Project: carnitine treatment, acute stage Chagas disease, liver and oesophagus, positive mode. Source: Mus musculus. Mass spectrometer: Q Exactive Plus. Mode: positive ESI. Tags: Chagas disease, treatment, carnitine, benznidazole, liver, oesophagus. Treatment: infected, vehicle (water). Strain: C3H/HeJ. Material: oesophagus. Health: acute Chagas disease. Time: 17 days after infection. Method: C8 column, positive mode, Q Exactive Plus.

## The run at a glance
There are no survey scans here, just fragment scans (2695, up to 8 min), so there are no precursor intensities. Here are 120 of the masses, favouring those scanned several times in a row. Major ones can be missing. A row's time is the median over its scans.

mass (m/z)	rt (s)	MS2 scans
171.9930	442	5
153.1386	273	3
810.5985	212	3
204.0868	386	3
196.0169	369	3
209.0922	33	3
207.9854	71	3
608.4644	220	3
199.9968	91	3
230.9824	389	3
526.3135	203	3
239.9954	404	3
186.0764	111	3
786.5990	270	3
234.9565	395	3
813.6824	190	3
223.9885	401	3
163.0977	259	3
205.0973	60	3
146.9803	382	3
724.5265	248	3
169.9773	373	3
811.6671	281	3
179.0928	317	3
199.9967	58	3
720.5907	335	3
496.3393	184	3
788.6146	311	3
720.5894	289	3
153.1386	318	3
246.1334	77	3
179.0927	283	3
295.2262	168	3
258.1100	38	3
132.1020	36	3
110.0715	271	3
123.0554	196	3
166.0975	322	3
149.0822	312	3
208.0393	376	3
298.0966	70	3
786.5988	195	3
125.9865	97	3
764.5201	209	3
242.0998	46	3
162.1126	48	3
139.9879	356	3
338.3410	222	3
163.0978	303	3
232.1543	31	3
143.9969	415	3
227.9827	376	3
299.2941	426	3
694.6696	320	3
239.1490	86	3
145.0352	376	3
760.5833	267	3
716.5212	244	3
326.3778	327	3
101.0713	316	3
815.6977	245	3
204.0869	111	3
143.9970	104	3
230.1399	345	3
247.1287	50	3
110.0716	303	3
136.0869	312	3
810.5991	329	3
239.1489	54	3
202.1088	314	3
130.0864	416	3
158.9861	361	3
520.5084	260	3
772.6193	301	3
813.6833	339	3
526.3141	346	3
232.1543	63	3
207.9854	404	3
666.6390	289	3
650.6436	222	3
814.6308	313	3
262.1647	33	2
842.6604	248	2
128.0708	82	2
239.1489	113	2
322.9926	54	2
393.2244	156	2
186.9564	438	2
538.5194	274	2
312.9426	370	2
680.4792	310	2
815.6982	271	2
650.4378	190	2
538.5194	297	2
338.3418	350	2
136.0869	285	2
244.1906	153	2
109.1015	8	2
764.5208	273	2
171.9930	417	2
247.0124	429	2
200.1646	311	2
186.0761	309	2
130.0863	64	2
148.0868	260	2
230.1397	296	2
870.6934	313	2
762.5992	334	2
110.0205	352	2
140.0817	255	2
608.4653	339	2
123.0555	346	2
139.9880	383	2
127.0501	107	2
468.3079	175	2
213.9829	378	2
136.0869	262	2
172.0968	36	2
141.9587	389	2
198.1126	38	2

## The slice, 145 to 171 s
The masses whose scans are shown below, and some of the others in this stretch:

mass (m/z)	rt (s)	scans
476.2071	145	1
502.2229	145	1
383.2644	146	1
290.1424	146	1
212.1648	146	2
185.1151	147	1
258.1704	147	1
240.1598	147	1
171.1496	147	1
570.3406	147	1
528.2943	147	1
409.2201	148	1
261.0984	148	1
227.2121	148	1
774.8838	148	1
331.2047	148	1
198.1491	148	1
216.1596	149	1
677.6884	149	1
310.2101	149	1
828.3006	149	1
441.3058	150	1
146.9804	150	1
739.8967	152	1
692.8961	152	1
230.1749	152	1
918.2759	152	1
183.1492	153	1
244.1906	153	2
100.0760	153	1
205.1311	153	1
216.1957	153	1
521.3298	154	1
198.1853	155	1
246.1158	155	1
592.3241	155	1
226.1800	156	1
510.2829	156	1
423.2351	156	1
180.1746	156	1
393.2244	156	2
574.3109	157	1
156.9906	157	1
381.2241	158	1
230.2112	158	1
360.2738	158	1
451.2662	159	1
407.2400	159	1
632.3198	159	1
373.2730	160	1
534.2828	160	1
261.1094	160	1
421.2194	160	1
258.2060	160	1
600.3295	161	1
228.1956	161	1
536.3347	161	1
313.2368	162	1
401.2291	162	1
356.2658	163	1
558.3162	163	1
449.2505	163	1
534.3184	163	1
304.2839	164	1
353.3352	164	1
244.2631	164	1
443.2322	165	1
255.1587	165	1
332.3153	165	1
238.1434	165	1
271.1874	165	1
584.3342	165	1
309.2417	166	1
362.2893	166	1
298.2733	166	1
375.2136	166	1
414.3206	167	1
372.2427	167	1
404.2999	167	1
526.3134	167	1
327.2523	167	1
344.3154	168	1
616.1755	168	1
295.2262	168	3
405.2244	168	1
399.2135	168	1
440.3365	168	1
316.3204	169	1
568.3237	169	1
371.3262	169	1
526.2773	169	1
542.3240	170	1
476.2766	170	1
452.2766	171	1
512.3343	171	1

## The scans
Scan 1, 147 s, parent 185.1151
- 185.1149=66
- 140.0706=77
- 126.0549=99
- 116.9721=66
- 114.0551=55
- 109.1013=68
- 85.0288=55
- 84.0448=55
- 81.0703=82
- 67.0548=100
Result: Low-mass fragments fit 114.0551 C5H8NO2+.

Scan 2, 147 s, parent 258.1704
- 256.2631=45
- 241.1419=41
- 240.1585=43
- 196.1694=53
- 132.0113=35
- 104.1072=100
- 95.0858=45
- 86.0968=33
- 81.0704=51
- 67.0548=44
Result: Best ion formula, uncertain: C13H24NO4+. Estimated probability 0.75.
Peaks:
m/z 67.0548 C5H7+
m/z 81.0704 C6H9+
m/z 86.0968 C5H12N+
m/z 95.0858 C7H11+
m/z 104.1072 C5H14NO+
m/z 196.1694 C12H22NO+ loss of CH2O3

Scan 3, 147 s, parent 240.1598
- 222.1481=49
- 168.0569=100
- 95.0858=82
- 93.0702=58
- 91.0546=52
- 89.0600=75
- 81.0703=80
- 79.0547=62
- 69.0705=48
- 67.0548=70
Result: Best ion formula, uncertain: C13H22NO3+. Estimated probability 0.79.
Peaks:
m/z 67.0548 C5H7+
m/z 69.0705 C5H9+
m/z 79.0547 C6H7+
m/z 81.0703 C6H9+
m/z 91.0546 C7H7+
m/z 93.0702 C7H9+
m/z 95.0858 C7H11+

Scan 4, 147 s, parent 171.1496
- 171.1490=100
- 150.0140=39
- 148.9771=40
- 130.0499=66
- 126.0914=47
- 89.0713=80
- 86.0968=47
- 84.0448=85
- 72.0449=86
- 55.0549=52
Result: Best ion formula, uncertain: C9H19N2O+. Estimated probability 0.57.
Peaks:
m/z 55.0549 C4H7+
m/z 72.0449 C3H6NO+ loss of C6H13N
m/z 84.0448 C4H6NO+ loss of C5H13N
m/z 86.0968 C5H12N+ loss of C4H7NO
m/z 89.0713 C3H9N2O+ loss of C6H10
m/z 126.0914 C7H12NO+ loss of C2H7N
m/z 171.1490 precursor

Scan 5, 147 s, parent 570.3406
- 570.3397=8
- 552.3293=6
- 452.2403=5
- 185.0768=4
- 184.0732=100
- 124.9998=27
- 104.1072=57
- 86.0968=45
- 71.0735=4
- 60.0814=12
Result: Tentatively the lipid LPC 18:1;O3 (C26H52NO10P, [M+H]+). A better scan would help confirm this. Estimated probability 0.87.
Peaks:
m/z 60.0814 C3H10N+
m/z 86.0968 C5H12N+
m/z 104.1072 C5H14NO+
m/z 124.9998 C2H6O4P+
m/z 184.0732 C5H15NO4P+
m/z 452.2403 C20H39NO8P+
m/z 552.3293 C26H51NO9P+ loss of H2O
m/z 570.3397 precursor

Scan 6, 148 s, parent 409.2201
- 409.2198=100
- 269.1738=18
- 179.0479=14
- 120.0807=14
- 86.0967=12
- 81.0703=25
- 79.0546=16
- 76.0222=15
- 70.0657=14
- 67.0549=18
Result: Low-mass fragments fit 120.0807 C8H10N+, 86.0967 C5H12N+, 81.0703 C6H9+, 79.0546 C6H7+, 70.0657 C4H8N+, 67.0549 C5H7+. Often a marker: 120.0807 (phenylalanine immonium), 70.0657 (proline immonium); isomers are possible.

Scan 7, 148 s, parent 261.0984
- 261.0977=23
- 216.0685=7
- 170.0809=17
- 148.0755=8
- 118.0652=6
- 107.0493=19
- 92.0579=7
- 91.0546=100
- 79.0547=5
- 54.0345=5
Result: Benznidazole, C12H12N4O3, [M+H]+, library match (level 2). SMILES O=[N+]([O-])c1nccn1CC(=O)NCc1ccccc1.
Peaks:
m/z 54.0345 C3H4N+
m/z 79.0547 C6H7+ (piece *c1ccccc1)
m/z 91.0546 C7H7+ benzyl/tropylium
m/z 107.0493 C7H7O+
m/z 118.0652 C8H8N+
m/z 148.0755 C9H10NO+ (piece *CC(=O)NCc1ccccc1)
m/z 261.0977 precursor

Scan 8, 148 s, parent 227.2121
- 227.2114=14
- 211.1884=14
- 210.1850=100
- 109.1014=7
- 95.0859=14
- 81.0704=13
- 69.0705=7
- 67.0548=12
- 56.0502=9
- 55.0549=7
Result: Composition C13H27N2O+; not identified further. Estimated probability 0.95.
Peaks:
m/z 55.0549 C4H7+
m/z 56.0502 C3H6N+
m/z 67.0548 C5H7+
m/z 69.0705 C5H9+
m/z 81.0704 C6H9+
m/z 95.0859 C7H11+
m/z 109.1014 C8H13+
m/z 210.1850 C13H24NO+ loss of NH3
m/z 227.2114 precursor

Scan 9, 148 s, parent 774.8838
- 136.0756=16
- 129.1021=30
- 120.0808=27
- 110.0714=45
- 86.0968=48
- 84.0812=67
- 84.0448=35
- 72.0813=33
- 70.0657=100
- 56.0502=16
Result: Low-mass fragments fit 120.0808 C8H10N+, 110.0714 C5H8N3+, 86.0968 C5H12N+, 84.0812 C5H10N+, 84.0448 C4H6NO+, 72.0813 C4H10N+, 70.0657 C4H8N+, 56.0502 C3H6N+. Often a marker: 120.0808 (phenylalanine immonium), 110.0714 (histidine immonium), 86.0968 (leucine or isoleucine immonium); isomers are possible.

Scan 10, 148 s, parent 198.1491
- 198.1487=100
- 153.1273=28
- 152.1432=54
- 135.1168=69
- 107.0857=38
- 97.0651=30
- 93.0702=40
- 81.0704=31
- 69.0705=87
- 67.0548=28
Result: Composition C11H20NO2+; not identified further. Estimated probability 1.00.
Peaks:
m/z 67.0548 C5H7+
m/z 69.0705 C5H9+
m/z 81.0704 C6H9+
m/z 93.0702 C7H9+
m/z 97.0651 C6H9O+
m/z 107.0857 C8H11+ loss of C3H9NO2
m/z 135.1168 C10H15+ loss of CH5NO2
m/z 152.1432 C10H18N+ loss of CH2O2
m/z 153.1273 C10H17O+ loss of CH3NO
m/z 198.1487 precursor

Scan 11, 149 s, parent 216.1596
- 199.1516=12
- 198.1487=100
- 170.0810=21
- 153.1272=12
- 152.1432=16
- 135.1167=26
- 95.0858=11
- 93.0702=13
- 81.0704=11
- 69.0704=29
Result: Composition C11H22NO3+; not identified further. Estimated probability 0.92.
Peaks:
m/z 69.0704 C5H9+
m/z 81.0704 C6H9+
m/z 93.0702 C7H9+
m/z 95.0858 C7H11+
m/z 135.1167 C10H15+
m/z 152.1432 C10H18N+ loss of CH2O2 + H2O
m/z 153.1272 C10H17O+ loss of CH5NO2
m/z 198.1487 C11H20NO2+ loss of H2O

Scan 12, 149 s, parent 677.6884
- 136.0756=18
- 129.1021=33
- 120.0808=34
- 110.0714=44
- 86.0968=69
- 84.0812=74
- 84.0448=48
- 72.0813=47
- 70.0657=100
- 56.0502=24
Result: Low-mass fragments fit 120.0808 C8H10N+, 110.0714 C5H8N3+, 86.0968 C5H12N+, 84.0812 C5H10N+, 84.0448 C4H6NO+, 72.0813 C4H10N+, 70.0657 C4H8N+, 56.0502 C3H6N+. Often a marker: 120.0808 (phenylalanine immonium), 110.0714 (histidine immonium), 86.0968 (leucine or isoleucine immonium); isomers are possible. Formula candidates: C44H89N2O2+ 0.19.

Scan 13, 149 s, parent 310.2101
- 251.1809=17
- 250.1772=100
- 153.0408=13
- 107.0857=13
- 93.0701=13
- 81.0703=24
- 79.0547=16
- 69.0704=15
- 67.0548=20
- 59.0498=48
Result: Low-mass fragments fit 107.0857 C8H11+, 93.0701 C7H9+, 81.0703 C6H9+, 79.0547 C6H7+, 69.0704 C5H9+, 67.0548 C5H7+, 59.0498 C3H7O+.

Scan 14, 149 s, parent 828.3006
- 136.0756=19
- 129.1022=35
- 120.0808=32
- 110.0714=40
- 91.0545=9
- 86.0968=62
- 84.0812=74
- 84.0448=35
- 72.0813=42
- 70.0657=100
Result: Low-mass fragments fit 120.0808 C8H10N+, 110.0714 C5H8N3+, 91.0545 C7H7+, 86.0968 C5H12N+, 84.0812 C5H10N+, 84.0448 C4H6NO+, 72.0813 C4H10N+, 70.0657 C4H8N+. Often a marker: 120.0808 (phenylalanine immonium), 110.0714 (histidine immonium), 86.0968 (leucine or isoleucine immonium); isomers are possible.

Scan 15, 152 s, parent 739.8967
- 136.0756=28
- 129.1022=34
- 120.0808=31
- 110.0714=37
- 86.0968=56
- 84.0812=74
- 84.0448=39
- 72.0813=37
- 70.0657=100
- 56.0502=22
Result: Low-mass fragments fit 120.0808 C8H10N+, 110.0714 C5H8N3+, 86.0968 C5H12N+, 84.0812 C5H10N+, 84.0448 C4H6NO+, 72.0813 C4H10N+, 70.0657 C4H8N+, 56.0502 C3H6N+. Often a marker: 120.0808 (phenylalanine immonium), 110.0714 (histidine immonium), 86.0968 (leucine or isoleucine immonium); isomers are possible.

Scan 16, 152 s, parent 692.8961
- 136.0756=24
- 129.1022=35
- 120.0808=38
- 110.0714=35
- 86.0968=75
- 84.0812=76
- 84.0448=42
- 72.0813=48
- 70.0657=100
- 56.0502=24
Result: Low-mass fragments fit 120.0808 C8H10N+, 110.0714 C5H8N3+, 86.0968 C5H12N+, 84.0812 C5H10N+, 84.0448 C4H6NO+, 72.0813 C4H10N+, 70.0657 C4H8N+, 56.0502 C3H6N+. Often a marker: 120.0808 (phenylalanine immonium), 110.0714 (histidine immonium), 86.0968 (leucine or isoleucine immonium); isomers are possible.

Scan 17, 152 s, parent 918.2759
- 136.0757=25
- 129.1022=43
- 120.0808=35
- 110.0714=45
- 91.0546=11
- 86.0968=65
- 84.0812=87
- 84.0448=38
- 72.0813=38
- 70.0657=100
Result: Low-mass fragments fit 120.0808 C8H10N+, 110.0714 C5H8N3+, 91.0546 C7H7+, 86.0968 C5H12N+, 84.0812 C5H10N+, 84.0448 C4H6NO+, 72.0813 C4H10N+, 70.0657 C4H8N+. Often a marker: 120.0808 (phenylalanine immonium), 110.0714 (histidine immonium), 86.0968 (leucine or isoleucine immonium); isomers are possible.

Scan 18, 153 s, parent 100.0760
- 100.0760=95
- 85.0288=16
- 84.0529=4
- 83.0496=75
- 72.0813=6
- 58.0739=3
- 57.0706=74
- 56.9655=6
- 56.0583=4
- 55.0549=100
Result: Composition C5H10NO+; not identified further. Estimated probability 0.98.
Peaks:
m/z 55.0549 C4H7+ loss of CH3NO
m/z 57.0706 C4H9+ loss of HNCO
m/z 72.0813 C4H10N+ loss of CO
m/z 83.0496 C5H7O+ loss of NH3
m/z 100.0760 precursor

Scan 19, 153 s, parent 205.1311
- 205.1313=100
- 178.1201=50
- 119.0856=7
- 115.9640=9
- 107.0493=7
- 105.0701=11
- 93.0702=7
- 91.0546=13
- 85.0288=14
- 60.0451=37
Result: Composition C10H18N2NaO+; not identified further. A better scan would help confirm this. Estimated probability 0.93.
Peaks:
m/z 60.0451 C2H6NO+
m/z 91.0546 C7H7+
m/z 93.0702 C7H9+
m/z 105.0701 C8H9+
m/z 107.0493 C7H7O+
m/z 119.0856 C9H11+
m/z 178.1201 C9H17NNaO+ loss of HCN
m/z 205.1313 precursor

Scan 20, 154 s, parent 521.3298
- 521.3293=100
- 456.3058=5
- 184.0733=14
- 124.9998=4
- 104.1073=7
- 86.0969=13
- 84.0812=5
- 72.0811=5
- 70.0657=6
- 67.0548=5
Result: Low-mass fragments fit 104.1073 C5H14NO+, 86.0969 C5H12N+, 84.0812 C5H10N+, 72.0811 C4H10N+, 70.0657 C4H8N+, 67.0548 C5H7+. Often a marker: 104.1073 (choline), 84.0812 (lysine or pipecolate immonium), 70.0657 (proline immonium); isomers are possible.

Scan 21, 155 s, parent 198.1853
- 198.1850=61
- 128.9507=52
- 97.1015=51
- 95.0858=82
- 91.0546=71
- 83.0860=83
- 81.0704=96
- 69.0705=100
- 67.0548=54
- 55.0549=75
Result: Composition C12H24NO+; not identified further. Estimated probability 1.00.
Peaks:
m/z 55.0549 C4H7+
m/z 67.0548 C5H7+
m/z 69.0705 C5H9+
m/z 81.0704 C6H9+
m/z 83.0860 C6H11+
m/z 91.0546 C7H7+
m/z 95.0858 C7H11+
m/z 97.1015 C7H13+
m/z 198.1850 precursor

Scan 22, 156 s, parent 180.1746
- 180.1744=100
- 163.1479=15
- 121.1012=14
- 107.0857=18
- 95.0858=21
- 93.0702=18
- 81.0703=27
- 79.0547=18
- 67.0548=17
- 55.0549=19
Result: Composition C12H22N+; not identified further. May be an in-source fragment. Estimated probability 1.00.
Peaks:
m/z 55.0549 C4H7+
m/z 67.0548 C5H7+
m/z 79.0547 C6H7+
m/z 81.0703 C6H9+ loss of C6H13N
m/z 93.0702 C7H9+ loss of C5H13N
m/z 95.0858 C7H11+ loss of C5H11N
m/z 107.0857 C8H11+ loss of C4H11N
m/z 121.1012 C9H13+ loss of C3H9N
m/z 163.1479 C12H19+ loss of NH3
m/z 180.1744 precursor

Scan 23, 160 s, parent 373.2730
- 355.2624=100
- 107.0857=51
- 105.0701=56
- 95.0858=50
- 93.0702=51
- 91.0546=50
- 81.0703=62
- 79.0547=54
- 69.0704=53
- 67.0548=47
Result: Composition C24H37O3+; not identified further. Estimated probability 0.99.
Peaks:
m/z 67.0548 C5H7+
m/z 69.0704 C5H9+
m/z 79.0547 C6H7+
m/z 81.0703 C6H9+
m/z 91.0546 C7H7+
m/z 93.0702 C7H9+
m/z 95.0858 C7H11+
m/z 105.0701 C8H9+
m/z 107.0857 C8H11+
m/z 355.2624 C24H35O2+ loss of H2O

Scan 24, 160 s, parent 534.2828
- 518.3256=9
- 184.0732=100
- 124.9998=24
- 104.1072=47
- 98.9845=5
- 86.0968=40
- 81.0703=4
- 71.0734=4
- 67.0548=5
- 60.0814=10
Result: Low-mass fragments fit 104.1072 C5H14NO+, 86.0968 C5H12N+, 67.0548 C5H7+, 60.0814 C3H10N+. Often a marker: 104.1072 (choline); isomers are possible. Formula candidates: C25H45NO9P+ 0.49.

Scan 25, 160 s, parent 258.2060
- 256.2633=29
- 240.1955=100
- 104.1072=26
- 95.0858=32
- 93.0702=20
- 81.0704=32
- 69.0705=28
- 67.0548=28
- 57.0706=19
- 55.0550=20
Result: Ion C14H28NO3+, likely [M+H]+ of C14H27NO3; structure open. Estimated probability 0.90.
Structure candidates for C14H27NO3 [M+H]+, most likely first:
14-amino-14-oxotetradecanoic acid, NC(=O)CCCCCCCCCCCCC(=O)O (in silico): 0.16
not listed: 0.84
Peaks:
m/z 55.0550 C4H7+
m/z 57.0706 C4H9+
m/z 67.0548 C5H7+
m/z 69.0705 C5H9+
m/z 81.0704 C6H9+
m/z 93.0702 C7H9+
m/z 95.0858 C7H11+
m/z 104.1072 C5H14NO+
m/z 240.1955 C14H26NO2+ loss of H2O

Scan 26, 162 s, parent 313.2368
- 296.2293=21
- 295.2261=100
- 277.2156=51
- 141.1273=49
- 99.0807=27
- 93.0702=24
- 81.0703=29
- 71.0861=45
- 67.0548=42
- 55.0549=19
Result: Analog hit: FA 18:2;O | [M+H]+ | delta +15.9949 | +O. (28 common, 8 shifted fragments) Ion C18H33O4+, neutral C18H32O4. The scaffold is a hypothesis.
Peaks:
m/z 55.0549 C4H7+
m/z 67.0548 C5H7+
m/z 71.0861 C5H11+
m/z 81.0703 C6H9+
m/z 93.0702 C7H9+
m/z 99.0807 C6H11O+
m/z 277.2156 C18H29O2+ loss of 2 H2O
m/z 295.2261 C18H31O3+ loss of H2O

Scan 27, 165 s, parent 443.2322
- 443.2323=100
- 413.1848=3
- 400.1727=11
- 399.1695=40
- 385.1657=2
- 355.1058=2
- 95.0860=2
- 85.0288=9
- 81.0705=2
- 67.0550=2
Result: Composition C28H31N2O3+; not identified further. Estimated probability 1.00. Class: Benzopyrans.
Peaks:
m/z 81.0705 C6H9+
m/z 85.0288 C4H5O2+
m/z 399.1695 C25H23N2O3+ loss of C3H8
m/z 413.1848 C26H25N2O3+ loss of C2H6
m/z 443.2323 precursor

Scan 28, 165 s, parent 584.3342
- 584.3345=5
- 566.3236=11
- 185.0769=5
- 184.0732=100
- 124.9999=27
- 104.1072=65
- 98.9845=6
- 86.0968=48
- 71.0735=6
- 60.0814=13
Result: Tentatively the lipid LPC 22:6;O (C30H50NO8P, [M+H]+). Estimated probability 0.59.
Peaks:
m/z 60.0814 C3H10N+
m/z 86.0968 C5H12N+
m/z 98.9845 H4O4P+
m/z 104.1072 C5H14NO+
m/z 124.9999 C2H6O4P+
m/z 184.0732 C5H15NO4P+
m/z 566.3236 C30H49NO7P+ loss of H2O
m/z 584.3345 precursor

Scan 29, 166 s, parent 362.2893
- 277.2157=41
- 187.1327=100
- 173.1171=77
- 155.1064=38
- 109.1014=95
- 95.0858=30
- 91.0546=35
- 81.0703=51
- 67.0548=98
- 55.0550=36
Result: Ion C19H40NO5+, likely [M+NH4]+ of C19H36O5; structure open. Estimated probability 0.97. Class: Fatty Acyls.
Peaks:
m/z 55.0550 C4H7+
m/z 67.0548 C5H7+
m/z 81.0703 C6H9+
m/z 91.0546 C7H7+
m/z 95.0858 C7H11+
m/z 109.1014 C8H13+
m/z 155.1064 C9H15O2+
m/z 173.1171 C9H17O3+
m/z 187.1327 C10H19O3+
m/z 277.2157 C18H29O2+

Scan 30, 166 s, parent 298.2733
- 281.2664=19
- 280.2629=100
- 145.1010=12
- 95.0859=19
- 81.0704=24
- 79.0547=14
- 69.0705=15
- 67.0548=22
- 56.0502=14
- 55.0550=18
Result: Tentatively the lipid SPB 18:2;O2 (C18H35NO2, [M+H]+). Estimated probability 0.56.
Peaks:
m/z 55.0550 C4H7+
m/z 56.0502 C3H6N+
m/z 67.0548 C5H7+
m/z 69.0705 C5H9+
m/z 79.0547 C6H7+
m/z 81.0704 C6H9+
m/z 95.0859 C7H11+
m/z 145.1010 C11H13+
m/z 280.2629 C18H34NO+ loss of H2O

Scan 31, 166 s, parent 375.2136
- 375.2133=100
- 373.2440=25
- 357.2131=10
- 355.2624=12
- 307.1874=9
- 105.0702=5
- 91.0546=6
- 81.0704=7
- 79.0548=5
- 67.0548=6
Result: Best ion formula, uncertain: C20H32NaO5+. Estimated probability 0.71.
Peaks:
m/z 67.0548 C5H7+
m/z 79.0548 C6H7+
m/z 81.0704 C6H9+
m/z 91.0546 C7H7+
m/z 105.0702 C8H9+
m/z 307.1874 C16H28NaO4+ loss of C4H4O
m/z 375.2133 precursor

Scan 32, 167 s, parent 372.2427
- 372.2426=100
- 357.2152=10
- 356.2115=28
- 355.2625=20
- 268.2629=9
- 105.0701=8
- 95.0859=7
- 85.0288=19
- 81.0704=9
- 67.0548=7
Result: Ion C25H30N3+, likely [M]+ of C25H30N3; structure open. Estimated probability 0.70.
Structure candidates for C25H30N3 [M]+, most likely first:
Gentian violet cation, CN(C)c1ccc(C(=C2C=CC(=[N+](C)C)C=C2)c2ccc(N(C)C)cc2)cc1: 0.14
not listed: 0.86
Peaks:
m/z 67.0548 C5H7+
m/z 81.0704 C6H9+
m/z 95.0859 C7H11+
m/z 105.0701 C8H9+
m/z 356.2115 C24H26N3+ loss of CH4
m/z 372.2426 precursor

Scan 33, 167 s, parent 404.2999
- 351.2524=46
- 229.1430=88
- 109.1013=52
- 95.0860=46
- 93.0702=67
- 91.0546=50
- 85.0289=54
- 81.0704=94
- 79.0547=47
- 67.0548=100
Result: Formula candidates: C21H42NO6+ 0.64. If C21H42NO6+: fragment formulas: 351.2524 C21H35O4+, 229.1430 C12H21O4+, 109.1013 C8H13+, 95.0860 C7H11+, 93.0702 C7H9+, 91.0546 C7H7+, 85.0289 C4H5O2+, 81.0704 C6H9+, 79.0547 C6H7+, 67.0548 C5H7+.

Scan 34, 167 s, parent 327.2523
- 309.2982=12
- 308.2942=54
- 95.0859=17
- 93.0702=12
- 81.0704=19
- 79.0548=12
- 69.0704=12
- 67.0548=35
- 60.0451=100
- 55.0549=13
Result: Composition C19H35O4+; not identified further. Much of the strong signal is not assigned to this ion.

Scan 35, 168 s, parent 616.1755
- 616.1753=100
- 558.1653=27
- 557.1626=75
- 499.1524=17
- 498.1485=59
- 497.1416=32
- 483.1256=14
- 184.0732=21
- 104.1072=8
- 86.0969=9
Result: Low-mass fragments fit 104.1072 C5H14NO+, 86.0969 C5H12N+.

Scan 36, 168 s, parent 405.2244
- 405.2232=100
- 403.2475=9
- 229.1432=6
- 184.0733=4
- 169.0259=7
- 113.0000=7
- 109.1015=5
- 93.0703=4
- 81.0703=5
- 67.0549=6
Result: Low-mass fragments fit 109.1015 C8H13+, 93.0703 C7H9+, 81.0703 C6H9+, 67.0549 C5H7+.

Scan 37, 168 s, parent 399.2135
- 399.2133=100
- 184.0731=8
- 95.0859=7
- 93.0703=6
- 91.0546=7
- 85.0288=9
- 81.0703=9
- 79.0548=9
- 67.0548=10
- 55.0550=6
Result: Low-mass fragments fit 95.0859 C7H11+, 93.0703 C7H9+, 91.0546 C7H7+, 85.0288 C4H5O2+, 81.0703 C6H9+, 79.0548 C6H7+, 67.0548 C5H7+, 55.0550 C4H7+. Often a marker: 91.0546 (benzyl or tropylium); isomers are possible.

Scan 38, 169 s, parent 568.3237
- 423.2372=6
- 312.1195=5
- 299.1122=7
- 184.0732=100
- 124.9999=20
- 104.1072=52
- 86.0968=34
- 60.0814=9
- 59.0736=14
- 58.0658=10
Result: Tentatively the lipid PC 18:1;O2 (C26H50NO10P, [M+H]+). Estimated probability 0.66.
Peaks:
m/z 58.0658 C3H8N+
m/z 60.0814 C3H10N+
m/z 86.0968 C5H12N+
m/z 104.1072 C5H14NO+
m/z 124.9999 C2H6O4P+
m/z 184.0732 C5H15NO4P+
m/z 299.1122 C14H19O7+
m/z 423.2372 C23H35O7+

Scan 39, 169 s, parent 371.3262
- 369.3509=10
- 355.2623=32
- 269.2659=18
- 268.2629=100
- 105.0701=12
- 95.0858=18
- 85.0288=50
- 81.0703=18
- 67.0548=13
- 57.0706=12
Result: Best ion formula, uncertain: C21H43N2O3+. Estimated probability 0.81.
Peaks:
m/z 57.0706 C4H9+
m/z 67.0548 C5H7+
m/z 81.0703 C6H9+
m/z 85.0288 C4H5O2+
m/z 95.0858 C7H11+
m/z 105.0701 C8H9+
m/z 268.2629 C17H34NO+

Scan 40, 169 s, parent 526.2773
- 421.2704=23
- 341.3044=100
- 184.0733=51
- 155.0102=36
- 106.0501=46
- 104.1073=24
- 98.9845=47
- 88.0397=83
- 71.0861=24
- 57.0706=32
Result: Formula candidates: C23H45NO10P+ 0.77; C28H41NNaO7+ 0.11. If C23H45NO10P+: assigned product ions: 421.2704 C21H42O6P+, 341.3044 C21H41O3+, 184.0733 C5H15NO4P+, 155.0102 C3H8O5P+, 106.0501 C3H8NO3+, 104.1073 C5H14NO+, 98.9845 H4O4P+, 88.0397 C3H6NO2+, 71.0861 C5H11+, 57.0706 C4H9+.

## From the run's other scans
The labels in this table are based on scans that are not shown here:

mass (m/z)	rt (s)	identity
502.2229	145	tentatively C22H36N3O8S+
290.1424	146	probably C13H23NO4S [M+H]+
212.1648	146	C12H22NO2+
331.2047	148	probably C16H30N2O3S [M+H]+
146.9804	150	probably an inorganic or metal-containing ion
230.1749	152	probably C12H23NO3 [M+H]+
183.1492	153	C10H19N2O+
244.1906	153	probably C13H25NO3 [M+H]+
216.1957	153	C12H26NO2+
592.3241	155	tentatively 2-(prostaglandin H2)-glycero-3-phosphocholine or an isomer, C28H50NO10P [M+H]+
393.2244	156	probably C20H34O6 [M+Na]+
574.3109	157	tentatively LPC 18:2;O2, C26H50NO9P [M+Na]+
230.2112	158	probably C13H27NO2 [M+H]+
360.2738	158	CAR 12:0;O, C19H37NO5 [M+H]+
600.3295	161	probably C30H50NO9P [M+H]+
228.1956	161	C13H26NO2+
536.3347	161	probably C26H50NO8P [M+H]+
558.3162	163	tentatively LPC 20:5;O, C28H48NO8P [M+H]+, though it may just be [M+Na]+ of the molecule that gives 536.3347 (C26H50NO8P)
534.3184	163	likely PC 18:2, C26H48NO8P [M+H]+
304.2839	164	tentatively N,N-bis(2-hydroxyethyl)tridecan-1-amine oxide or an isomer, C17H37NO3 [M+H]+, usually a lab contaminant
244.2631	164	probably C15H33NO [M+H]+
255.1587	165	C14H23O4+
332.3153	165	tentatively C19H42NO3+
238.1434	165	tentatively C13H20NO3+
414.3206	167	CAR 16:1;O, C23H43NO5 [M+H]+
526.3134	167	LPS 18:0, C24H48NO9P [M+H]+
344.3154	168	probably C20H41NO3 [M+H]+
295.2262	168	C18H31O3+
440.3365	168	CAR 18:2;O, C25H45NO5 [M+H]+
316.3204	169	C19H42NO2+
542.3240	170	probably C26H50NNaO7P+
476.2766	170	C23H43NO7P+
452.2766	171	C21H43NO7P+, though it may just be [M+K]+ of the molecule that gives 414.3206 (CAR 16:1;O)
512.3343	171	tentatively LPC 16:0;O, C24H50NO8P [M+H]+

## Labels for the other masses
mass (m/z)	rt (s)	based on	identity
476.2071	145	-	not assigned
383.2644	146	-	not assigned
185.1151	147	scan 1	not assigned
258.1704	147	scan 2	tentatively C13H24NO4+
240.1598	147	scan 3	tentatively C13H22NO3+
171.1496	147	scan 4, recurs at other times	tentatively C9H19N2O+ (perhaps background, or a peak's tail)
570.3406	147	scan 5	tentatively LPC 18:1;O3, C26H52NO10P [M+H]+
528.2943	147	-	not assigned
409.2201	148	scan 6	not assigned
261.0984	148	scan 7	putatively Benznidazole, C12H12N4O3 [M+H]+
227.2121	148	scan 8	C13H27N2O+
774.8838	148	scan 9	not assigned
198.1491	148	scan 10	C11H20NO2+
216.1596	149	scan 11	C11H22NO3+
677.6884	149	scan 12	not assigned
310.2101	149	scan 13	not assigned
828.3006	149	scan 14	not assigned
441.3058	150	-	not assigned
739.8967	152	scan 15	not assigned
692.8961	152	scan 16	not assigned
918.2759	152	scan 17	not assigned
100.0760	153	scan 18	C5H10NO+
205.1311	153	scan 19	probably C10H18N2NaO+
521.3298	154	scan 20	not assigned
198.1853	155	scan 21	C12H24NO+
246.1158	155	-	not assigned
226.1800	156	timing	probably [M+H-H2O]+ of the molecule that gives 244.1906 (C13H25NO3)
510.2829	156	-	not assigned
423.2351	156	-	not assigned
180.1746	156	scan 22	C12H22N+
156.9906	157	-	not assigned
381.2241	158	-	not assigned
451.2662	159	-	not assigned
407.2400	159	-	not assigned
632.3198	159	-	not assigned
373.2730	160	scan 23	C24H37O3+
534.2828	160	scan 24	not assigned
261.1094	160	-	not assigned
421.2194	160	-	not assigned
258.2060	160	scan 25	probably C14H27NO3 [M+H]+
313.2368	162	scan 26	probably C18H32O4 [M+H]+
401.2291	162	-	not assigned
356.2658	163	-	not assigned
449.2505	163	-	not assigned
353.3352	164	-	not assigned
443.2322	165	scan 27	C28H31N2O3+
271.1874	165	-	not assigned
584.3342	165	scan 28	tentatively LPC 22:6;O, C30H50NO8P [M+H]+
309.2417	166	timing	probably [M+H-2H2O]+ of the molecule that gives 362.2893 (C19H36O5)
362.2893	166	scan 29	probably C19H36O5 [M+NH4]+
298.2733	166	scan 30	tentatively SPB 18:2;O2, C18H35NO2 [M+H]+
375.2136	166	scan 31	tentatively C20H32NaO5+
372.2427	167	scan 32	probably C25H30N3 [M]+
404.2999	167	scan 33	not assigned
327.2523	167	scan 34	probably C19H35O4+ (the spectrum may be mixed)
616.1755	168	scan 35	not assigned
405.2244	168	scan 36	not assigned
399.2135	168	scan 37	not assigned
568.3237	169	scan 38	tentatively PC 18:1;O2, C26H50NO10P [M+H]+
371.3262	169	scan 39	tentatively C21H43N2O3+
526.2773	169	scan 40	not assigned

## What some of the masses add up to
- At 153 s, 2 masses probably come from one molecule, C13H25NO3: 244.1906 [M+H]+ and 226.1800 [M+H-H2O]+.
- At 166 s, 2 masses probably come from one molecule, C19H36O5: 362.2893 [M+NH4]+ and 309.2417 [M+H-2H2O]+.